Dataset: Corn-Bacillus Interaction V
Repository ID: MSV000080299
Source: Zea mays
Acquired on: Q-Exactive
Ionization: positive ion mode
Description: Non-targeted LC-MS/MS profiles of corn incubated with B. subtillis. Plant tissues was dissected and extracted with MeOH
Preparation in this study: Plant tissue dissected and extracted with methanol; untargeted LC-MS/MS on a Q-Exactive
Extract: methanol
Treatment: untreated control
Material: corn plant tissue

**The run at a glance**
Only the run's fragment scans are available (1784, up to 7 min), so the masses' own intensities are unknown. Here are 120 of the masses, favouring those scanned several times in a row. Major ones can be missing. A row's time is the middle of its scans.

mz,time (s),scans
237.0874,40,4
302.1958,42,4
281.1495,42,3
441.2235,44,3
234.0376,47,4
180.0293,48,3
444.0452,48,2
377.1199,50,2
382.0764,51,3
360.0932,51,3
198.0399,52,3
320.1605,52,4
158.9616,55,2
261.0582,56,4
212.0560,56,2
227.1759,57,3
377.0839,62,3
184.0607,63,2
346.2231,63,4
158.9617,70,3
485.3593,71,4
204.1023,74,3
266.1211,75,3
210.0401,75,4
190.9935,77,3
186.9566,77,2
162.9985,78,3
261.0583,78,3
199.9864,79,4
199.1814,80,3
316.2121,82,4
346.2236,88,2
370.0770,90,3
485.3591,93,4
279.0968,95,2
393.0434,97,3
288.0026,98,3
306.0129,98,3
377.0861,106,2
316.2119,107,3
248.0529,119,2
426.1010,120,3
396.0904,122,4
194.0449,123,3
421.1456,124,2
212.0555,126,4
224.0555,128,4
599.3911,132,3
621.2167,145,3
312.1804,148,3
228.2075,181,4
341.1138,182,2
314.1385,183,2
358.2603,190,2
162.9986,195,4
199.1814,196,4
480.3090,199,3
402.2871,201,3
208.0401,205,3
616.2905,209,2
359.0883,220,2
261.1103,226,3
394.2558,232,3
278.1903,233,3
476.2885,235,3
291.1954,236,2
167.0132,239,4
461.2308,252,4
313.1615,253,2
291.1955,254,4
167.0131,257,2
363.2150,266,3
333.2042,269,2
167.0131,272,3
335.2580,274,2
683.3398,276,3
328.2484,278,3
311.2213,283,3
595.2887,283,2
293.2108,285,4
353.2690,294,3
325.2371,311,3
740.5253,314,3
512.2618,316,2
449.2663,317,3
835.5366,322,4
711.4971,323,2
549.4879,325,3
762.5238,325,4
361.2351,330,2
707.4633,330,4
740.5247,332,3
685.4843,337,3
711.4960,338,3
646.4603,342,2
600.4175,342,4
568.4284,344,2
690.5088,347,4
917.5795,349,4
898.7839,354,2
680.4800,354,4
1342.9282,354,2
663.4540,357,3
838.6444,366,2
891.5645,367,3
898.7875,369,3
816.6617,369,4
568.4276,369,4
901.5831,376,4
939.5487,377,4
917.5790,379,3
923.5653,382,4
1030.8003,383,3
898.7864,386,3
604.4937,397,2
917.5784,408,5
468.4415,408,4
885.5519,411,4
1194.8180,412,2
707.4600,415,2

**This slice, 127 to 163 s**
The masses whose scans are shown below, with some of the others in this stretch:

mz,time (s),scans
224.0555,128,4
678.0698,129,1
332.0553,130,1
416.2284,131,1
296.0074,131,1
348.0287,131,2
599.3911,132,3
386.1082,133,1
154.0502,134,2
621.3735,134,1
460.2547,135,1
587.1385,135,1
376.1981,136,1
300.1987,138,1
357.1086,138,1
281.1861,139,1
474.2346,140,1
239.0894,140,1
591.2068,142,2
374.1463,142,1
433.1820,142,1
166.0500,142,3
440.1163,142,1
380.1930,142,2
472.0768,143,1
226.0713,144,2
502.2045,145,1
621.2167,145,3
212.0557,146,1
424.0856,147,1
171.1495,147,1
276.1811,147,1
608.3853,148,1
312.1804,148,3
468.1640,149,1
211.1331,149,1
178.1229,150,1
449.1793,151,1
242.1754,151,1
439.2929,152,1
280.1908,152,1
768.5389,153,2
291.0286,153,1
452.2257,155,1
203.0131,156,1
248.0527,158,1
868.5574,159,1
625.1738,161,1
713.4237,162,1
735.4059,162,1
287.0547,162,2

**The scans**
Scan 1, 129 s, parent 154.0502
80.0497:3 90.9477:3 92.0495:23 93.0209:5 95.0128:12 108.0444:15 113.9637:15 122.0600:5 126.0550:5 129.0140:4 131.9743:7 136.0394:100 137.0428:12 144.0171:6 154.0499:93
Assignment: Likely formula C7H7NO3 ([M+H]+, ion C7H8NO3+). Confidence 0.96.
Peak formulas, by exact mass:
  154.0499 C7H8NO3+ (precursor)
  136.0394 C7H6NO2+
  126.0550 C6H8NO2+
  108.0444 C6H6NO+
  95.0128 C5H3O2+
  92.0495 C6H6N+

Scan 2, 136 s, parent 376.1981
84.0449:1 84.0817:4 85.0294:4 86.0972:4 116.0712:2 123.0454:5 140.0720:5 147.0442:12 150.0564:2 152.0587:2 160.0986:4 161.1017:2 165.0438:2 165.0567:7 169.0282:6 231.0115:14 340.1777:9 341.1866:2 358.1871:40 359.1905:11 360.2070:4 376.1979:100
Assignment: Mass differences fit H2O to 358.1871, 2 H2O to 340.1777. Small ions: 86.0972 C5H12N+, 85.0294 C4H5O2+, 84.0817 C5H10N+.

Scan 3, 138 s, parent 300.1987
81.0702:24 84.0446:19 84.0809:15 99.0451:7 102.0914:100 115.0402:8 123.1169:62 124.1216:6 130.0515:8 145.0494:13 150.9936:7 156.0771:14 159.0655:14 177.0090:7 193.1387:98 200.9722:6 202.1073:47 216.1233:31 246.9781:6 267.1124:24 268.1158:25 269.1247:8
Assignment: Small ions: 123.1169 C9H15+, 99.0451 C5H7O2+, 84.0809 C5H10N+, 84.0446 C4H6NO+, 81.0702 C6H9+.

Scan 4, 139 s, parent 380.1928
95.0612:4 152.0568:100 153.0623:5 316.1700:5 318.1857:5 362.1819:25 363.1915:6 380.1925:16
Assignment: Best ion formula, uncertain: C17H26N5O5+. Confidence 0.79.
Peak formulas, by exact mass:
  380.1925 C17H26N5O5+ (precursor)
  362.1819 C17H24N5O4+
  152.0568 C5H6N5O+
  95.0612 C5H7N2+

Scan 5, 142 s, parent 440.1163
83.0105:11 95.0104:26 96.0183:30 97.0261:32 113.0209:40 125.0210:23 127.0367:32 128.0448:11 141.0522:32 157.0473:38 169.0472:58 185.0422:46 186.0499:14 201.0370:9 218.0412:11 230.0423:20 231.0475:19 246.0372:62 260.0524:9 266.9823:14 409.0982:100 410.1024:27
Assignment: Likely formula C17H23NO11 ([M+Na]+, ion C17H23NNaO11+). Confidence 0.78.
Peak formulas, by exact mass:
  409.0982 C16H20NNaO10+•
  260.0524 C11H11NNaO5+
  246.0372 C10H9NNaO5+
  231.0475 C7H12NaO7+
  230.0423 C10H9NNaO4+
  218.0412 C9H9NNaO4+
  201.0370 C6H10NaO6+
  185.0422 C6H10NaO5+
  169.0472 C6H10NaO4+
  157.0473 C5H10NaO4+
  141.0522 C5H10NaO3+
  127.0367 C4H8NaO3+
  125.0210 C4H6NaO3+
  113.0209 C3H6NaO3+
  97.0261 C3H6NaO2+
  95.0104 C3H4NaO2+
  83.0105 C2H4NaO2+
Possible structures for C17H23NO11 [M+Na]+ (probability):
  HDM2BOA-glucoside, COc1ccc2c(c1OC)OC(OC1OC(CO)C(O)C(O)C1O)C(=O)N2OC, p=0.44
  something else, p=0.56

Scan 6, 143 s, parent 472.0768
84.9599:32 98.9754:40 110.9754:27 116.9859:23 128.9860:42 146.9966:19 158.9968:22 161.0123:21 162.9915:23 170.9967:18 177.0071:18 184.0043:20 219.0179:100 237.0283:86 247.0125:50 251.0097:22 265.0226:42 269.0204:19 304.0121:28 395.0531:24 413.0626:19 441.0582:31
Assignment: Reads as metal adduct ion. Confidence 0.78.

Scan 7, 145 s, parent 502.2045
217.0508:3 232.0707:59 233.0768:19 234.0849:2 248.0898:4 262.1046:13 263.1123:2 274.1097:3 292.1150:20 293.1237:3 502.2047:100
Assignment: Likely formula C24H33NO9 ([M+Na]+, ion C24H33NNaO9+). Confidence 0.79.
Peak formulas, by exact mass:
  502.2047 C24H33NNaO9+ (precursor)
  293.1237 C12H21O8+
  292.1150 C13H19NNaO5+
  262.1046 C12H17NNaO4+
  248.0898 C11H15NNaO4+
  232.0707 C11H13NaO4+•
  217.0508 C12H9O4+
Possible structures for C24H33NO9 [M+Na]+ (probability):
  COc1cc(C(NCCO)C(CO)Oc2c(OC)cc(C=CCO)cc2OC)cc(OC)c1O (in silico), p=0.20
  something else, p=0.80

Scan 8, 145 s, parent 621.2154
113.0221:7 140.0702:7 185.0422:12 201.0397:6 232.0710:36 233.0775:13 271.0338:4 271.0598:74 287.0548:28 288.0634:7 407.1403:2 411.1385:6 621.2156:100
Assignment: Tentatively COc1cc(C(O)C(COC2OC(CO)C(O)C(O)C2O)Oc2c(OC)cc(C=CCO)cc2OC)cc(OC)c1O or a related isomer (C28H38O14, [M+Na]+). Confidence 0.52.
Peak formulas, by exact mass:
  621.2156 C28H38NaO14+ (precursor)
  287.0548 C15H11O6+
  271.0598 C15H11O5+
  233.0775 C11H14NaO4+
  232.0710 C11H13NaO4+•
  201.0397 C8H9O6+
  185.0422 C6H10NaO5+

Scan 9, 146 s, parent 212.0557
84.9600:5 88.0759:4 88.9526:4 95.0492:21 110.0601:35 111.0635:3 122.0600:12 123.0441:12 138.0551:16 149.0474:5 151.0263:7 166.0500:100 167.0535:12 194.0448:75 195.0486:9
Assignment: [M+H]+ of C9H9NO5, probably DIMBOA, COc1ccc2c(c1)OC(O)C(=O)N2O. Confidence 0.79.
Peak formulas, by exact mass:
  194.0448 C9H8NO4+
  166.0500 C8H8NO3+
  138.0551 C7H8NO2+
  123.0441 C7H7O2+
  122.0600 C7H8NO+
  110.0601 C6H8NO+
  95.0492 C6H7O+
Possible structures for C9H9NO5 [M+H]+ (probability):
  DIMBOA, COc1ccc2c(c1)OC(O)C(=O)N2O, p=0.79
  something else, p=0.21

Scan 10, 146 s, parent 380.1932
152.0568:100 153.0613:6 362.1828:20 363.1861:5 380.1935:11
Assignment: Best ion formula, uncertain: C17H26N5O5+. Confidence 0.79.
Peak formulas, by exact mass:
  380.1935 C17H26N5O5+ (precursor)
  362.1828 C17H24N5O4+
  152.0568 C5H6N5O+

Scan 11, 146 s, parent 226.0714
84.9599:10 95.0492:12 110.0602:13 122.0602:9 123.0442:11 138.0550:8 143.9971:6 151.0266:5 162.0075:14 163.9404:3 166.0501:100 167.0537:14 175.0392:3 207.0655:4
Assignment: [M+H]+ of C10H11NO5; best candidate, uncertain: HDMBOA, COc1ccc2c(c1)OC(O)C(=O)N2OC. Confidence 0.64.
Peak formulas, by exact mass:
  166.0501 C8H8NO3+
  138.0550 C7H8NO2+
  123.0442 C7H7O2+
  122.0602 C7H8NO+
  110.0602 C6H8NO+
  95.0492 C6H7O+
Possible structures for C10H11NO5 [M+H]+ (probability):
  HDMBOA, COc1ccc2c(c1)OC(O)C(=O)N2OC, p=0.64
  4-hydroxy-2,7-dimethoxy-1,4-benzoxazin-3-one, COc1ccc2c(c1)OC(OC)C(=O)N2O, p=0.04
  COC(=O)C(=O)Nc1cc(OC)ccc1O (in silico), p=0.03
  something else, p=0.29

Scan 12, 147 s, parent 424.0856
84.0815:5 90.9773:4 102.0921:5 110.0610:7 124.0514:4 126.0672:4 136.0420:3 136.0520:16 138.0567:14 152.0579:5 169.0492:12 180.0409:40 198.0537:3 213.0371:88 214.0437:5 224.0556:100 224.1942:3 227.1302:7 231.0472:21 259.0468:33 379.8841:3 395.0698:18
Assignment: Likely formula C16H19NO11 ([M+Na]+, ion C16H19NNaO11+). This ion alone may not settle the call. Confidence 0.92.
Peak formulas, by exact mass:
  231.0472 C7H12NaO7+
  224.0556 C10H10NO5+
  213.0371 C7H10NaO6+
  180.0409 C9H8O4+•
  169.0492 C8H9O4+
  136.0520 C8H8O2+•
  110.0610 C6H8NO+
  102.0921 C5H12NO+
  84.0815 C5H10N+

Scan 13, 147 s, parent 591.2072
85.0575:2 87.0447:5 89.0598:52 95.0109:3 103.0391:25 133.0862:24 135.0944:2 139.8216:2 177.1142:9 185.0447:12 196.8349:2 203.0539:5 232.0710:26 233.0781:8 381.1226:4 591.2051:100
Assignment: Likely formula C27H36O13 ([M+Na]+, ion C27H36NaO13+). Confidence 0.95.
Peak formulas, by exact mass:
  591.2051 C27H36NaO13+ (precursor)
  233.0781 C11H14NaO4+
  232.0710 C11H13NaO4+•
  185.0447 C8H9O5+
  133.0862 C6H13O3+
  103.0391 C4H7O3+
  95.0109 C3H4NaO2+
  89.0598 C4H9O2+
  87.0447 C4H7O2+
Possible structures for C27H36O13 [M+Na]+ (probability):
  Citrusin B, COc1cc(C(O)C(CO)Oc2c(OC)cc(C=CCO)cc2OC)ccc1OC1OC(CO)C(O)C(O)C1O, p=0.17
  COc1cc(C(O)C(COC2OC(CO)C(O)C(O)C2O)Oc2c(OC)cc(CC=CO)cc2OC)ccc1O, p=0.14
  Guaiacylglycerol beta-sinapyl ether 7-O-glucoside, COc1cc(C(OC2OC(CO)C(O)C(O)C2O)C(CO)Oc2c(OC)cc(C=CCO)cc2OC)ccc1O, p=0.12
  something else, p=0.57

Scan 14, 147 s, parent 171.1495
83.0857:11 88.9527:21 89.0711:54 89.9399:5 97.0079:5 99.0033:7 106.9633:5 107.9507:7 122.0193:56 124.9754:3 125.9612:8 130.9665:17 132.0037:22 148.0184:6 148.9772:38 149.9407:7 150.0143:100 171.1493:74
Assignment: Best ion formula, uncertain: C9H19N2O+. This ion alone may not settle the call. Some main peaks are unassigned, so the spectrum may be mixed.

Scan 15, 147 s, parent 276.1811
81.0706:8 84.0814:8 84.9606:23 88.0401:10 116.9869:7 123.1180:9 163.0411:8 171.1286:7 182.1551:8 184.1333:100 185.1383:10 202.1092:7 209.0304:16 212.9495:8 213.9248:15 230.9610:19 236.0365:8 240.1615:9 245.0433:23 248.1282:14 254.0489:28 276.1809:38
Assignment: Best ion formula, uncertain: C13H26NO5+. Some main peaks are unassigned, so the spectrum may be mixed.

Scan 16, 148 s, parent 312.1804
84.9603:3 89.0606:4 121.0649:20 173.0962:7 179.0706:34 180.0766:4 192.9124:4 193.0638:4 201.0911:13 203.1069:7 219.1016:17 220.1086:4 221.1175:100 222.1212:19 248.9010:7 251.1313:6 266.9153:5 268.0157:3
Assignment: Mass differences fit C3H9NO2 to 221.1175. Candidate ion formulas, none certain: C16H26NO5+ 0.60. Assuming C16H26NO5+: fragments: 221.1175 C13H17O3+, 219.1016 C13H15O3+, 203.1069 C13H15O2+, 201.0911 C13H13O2+, 179.0706 C10H11O3+, 121.0649 C8H9O+, 89.0606 C4H9O2+.

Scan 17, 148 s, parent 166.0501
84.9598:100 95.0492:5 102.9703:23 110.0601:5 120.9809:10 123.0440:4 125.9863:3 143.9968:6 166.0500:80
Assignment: The ion is C8H8NO3+. Possibly formed in the source. Some main peaks are unassigned, so the spectrum may be mixed.

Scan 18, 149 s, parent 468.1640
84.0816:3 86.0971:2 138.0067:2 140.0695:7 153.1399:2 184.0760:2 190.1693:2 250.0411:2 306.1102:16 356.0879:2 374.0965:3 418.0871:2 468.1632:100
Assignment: Best ion formula, uncertain: C23H27NNaO8+. This scan alone may not settle the call. Confidence 0.85.
Peak formulas, by exact mass:
  468.1632 C23H27NNaO8+ (precursor)
  374.0965 C17H19NaO8+•
  306.1102 C17H17NNaO3+
  184.0760 C12H10NO+
  86.0971 C5H12N+
  84.0816 C5H10N+

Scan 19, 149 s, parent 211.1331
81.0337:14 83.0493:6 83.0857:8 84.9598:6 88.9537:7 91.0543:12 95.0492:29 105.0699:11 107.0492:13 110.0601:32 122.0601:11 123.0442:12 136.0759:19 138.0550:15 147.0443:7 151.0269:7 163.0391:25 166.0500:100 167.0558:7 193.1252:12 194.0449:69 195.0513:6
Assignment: Best ion formula, uncertain: C12H19O3+. This scan alone may not settle the call. Some main peaks are unassigned, so the spectrum may be mixed.

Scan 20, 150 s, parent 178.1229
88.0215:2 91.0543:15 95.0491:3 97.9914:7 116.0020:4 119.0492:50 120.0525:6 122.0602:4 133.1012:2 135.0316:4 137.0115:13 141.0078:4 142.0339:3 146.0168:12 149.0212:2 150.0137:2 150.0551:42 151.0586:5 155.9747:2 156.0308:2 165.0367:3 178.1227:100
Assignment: The ion is C11H16NO+.

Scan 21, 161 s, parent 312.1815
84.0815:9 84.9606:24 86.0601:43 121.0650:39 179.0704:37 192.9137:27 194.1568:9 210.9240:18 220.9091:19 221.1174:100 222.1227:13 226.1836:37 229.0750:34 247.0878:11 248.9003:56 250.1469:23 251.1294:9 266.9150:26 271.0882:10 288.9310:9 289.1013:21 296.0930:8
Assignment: Best ion formula, uncertain: C16H26NO5+. Some main peaks are unassigned, so the spectrum may be mixed.

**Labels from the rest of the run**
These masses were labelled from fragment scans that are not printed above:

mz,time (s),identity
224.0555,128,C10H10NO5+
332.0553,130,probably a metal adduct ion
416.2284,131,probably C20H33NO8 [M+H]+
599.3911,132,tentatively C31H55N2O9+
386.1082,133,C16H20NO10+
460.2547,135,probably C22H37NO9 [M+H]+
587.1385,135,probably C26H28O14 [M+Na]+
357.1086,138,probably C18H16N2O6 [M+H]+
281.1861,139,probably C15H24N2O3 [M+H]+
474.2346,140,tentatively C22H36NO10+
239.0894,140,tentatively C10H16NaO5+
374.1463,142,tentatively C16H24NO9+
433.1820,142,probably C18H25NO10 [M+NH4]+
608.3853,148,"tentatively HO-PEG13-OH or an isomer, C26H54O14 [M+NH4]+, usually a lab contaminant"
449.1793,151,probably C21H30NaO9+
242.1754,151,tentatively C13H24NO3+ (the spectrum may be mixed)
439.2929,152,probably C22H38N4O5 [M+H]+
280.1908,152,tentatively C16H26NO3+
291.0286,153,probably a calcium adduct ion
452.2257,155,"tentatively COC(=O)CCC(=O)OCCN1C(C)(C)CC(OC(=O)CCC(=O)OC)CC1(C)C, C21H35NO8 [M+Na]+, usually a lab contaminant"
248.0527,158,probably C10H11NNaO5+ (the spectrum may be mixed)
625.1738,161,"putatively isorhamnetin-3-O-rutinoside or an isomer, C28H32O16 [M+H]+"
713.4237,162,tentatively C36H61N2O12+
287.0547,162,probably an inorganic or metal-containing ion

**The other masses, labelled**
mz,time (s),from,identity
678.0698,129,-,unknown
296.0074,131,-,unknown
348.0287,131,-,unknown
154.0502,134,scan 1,probably C7H7NO3 [M+H]+
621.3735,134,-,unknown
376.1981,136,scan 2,unknown
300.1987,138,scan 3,unknown
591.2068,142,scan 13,probably C27H36O13 [M+Na]+
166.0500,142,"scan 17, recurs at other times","probably C8H8NO3+ (the spectrum may be mixed) (perhaps background, or a peak's tail)"
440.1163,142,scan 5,probably C17H23NO11 [M+Na]+
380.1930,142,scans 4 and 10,tentatively C17H26N5O5+
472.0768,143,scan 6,probably a metal adduct ion
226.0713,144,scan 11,"tentatively HDMBOA, C10H11NO5 [M+H]+"
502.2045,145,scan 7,probably C24H33NO9 [M+Na]+
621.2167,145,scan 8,"tentatively COc1cc(C(O)C(COC2OC(CO)C(O)C(O)C2O)Oc2c(OC)cc(C=CCO)cc2OC)cc(OC)c1O or an isomer, C28H38O14 [M+Na]+"
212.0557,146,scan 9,"likely DIMBOA, C9H9NO5 [M+H]+"
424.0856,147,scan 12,probably C16H19NO11 [M+Na]+
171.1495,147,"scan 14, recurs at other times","tentatively C9H19N2O+ (the spectrum may be mixed) (perhaps background, or a peak's tail)"
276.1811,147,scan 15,tentatively C13H26NO5+ (the spectrum may be mixed)
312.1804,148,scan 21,tentatively C16H26NO5+ (the spectrum may be mixed)
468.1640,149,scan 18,tentatively C23H27NNaO8+
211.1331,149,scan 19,tentatively C12H19O3+ (the spectrum may be mixed)
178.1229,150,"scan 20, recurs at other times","probably C11H16NO+ (perhaps background, or a peak's tail)"
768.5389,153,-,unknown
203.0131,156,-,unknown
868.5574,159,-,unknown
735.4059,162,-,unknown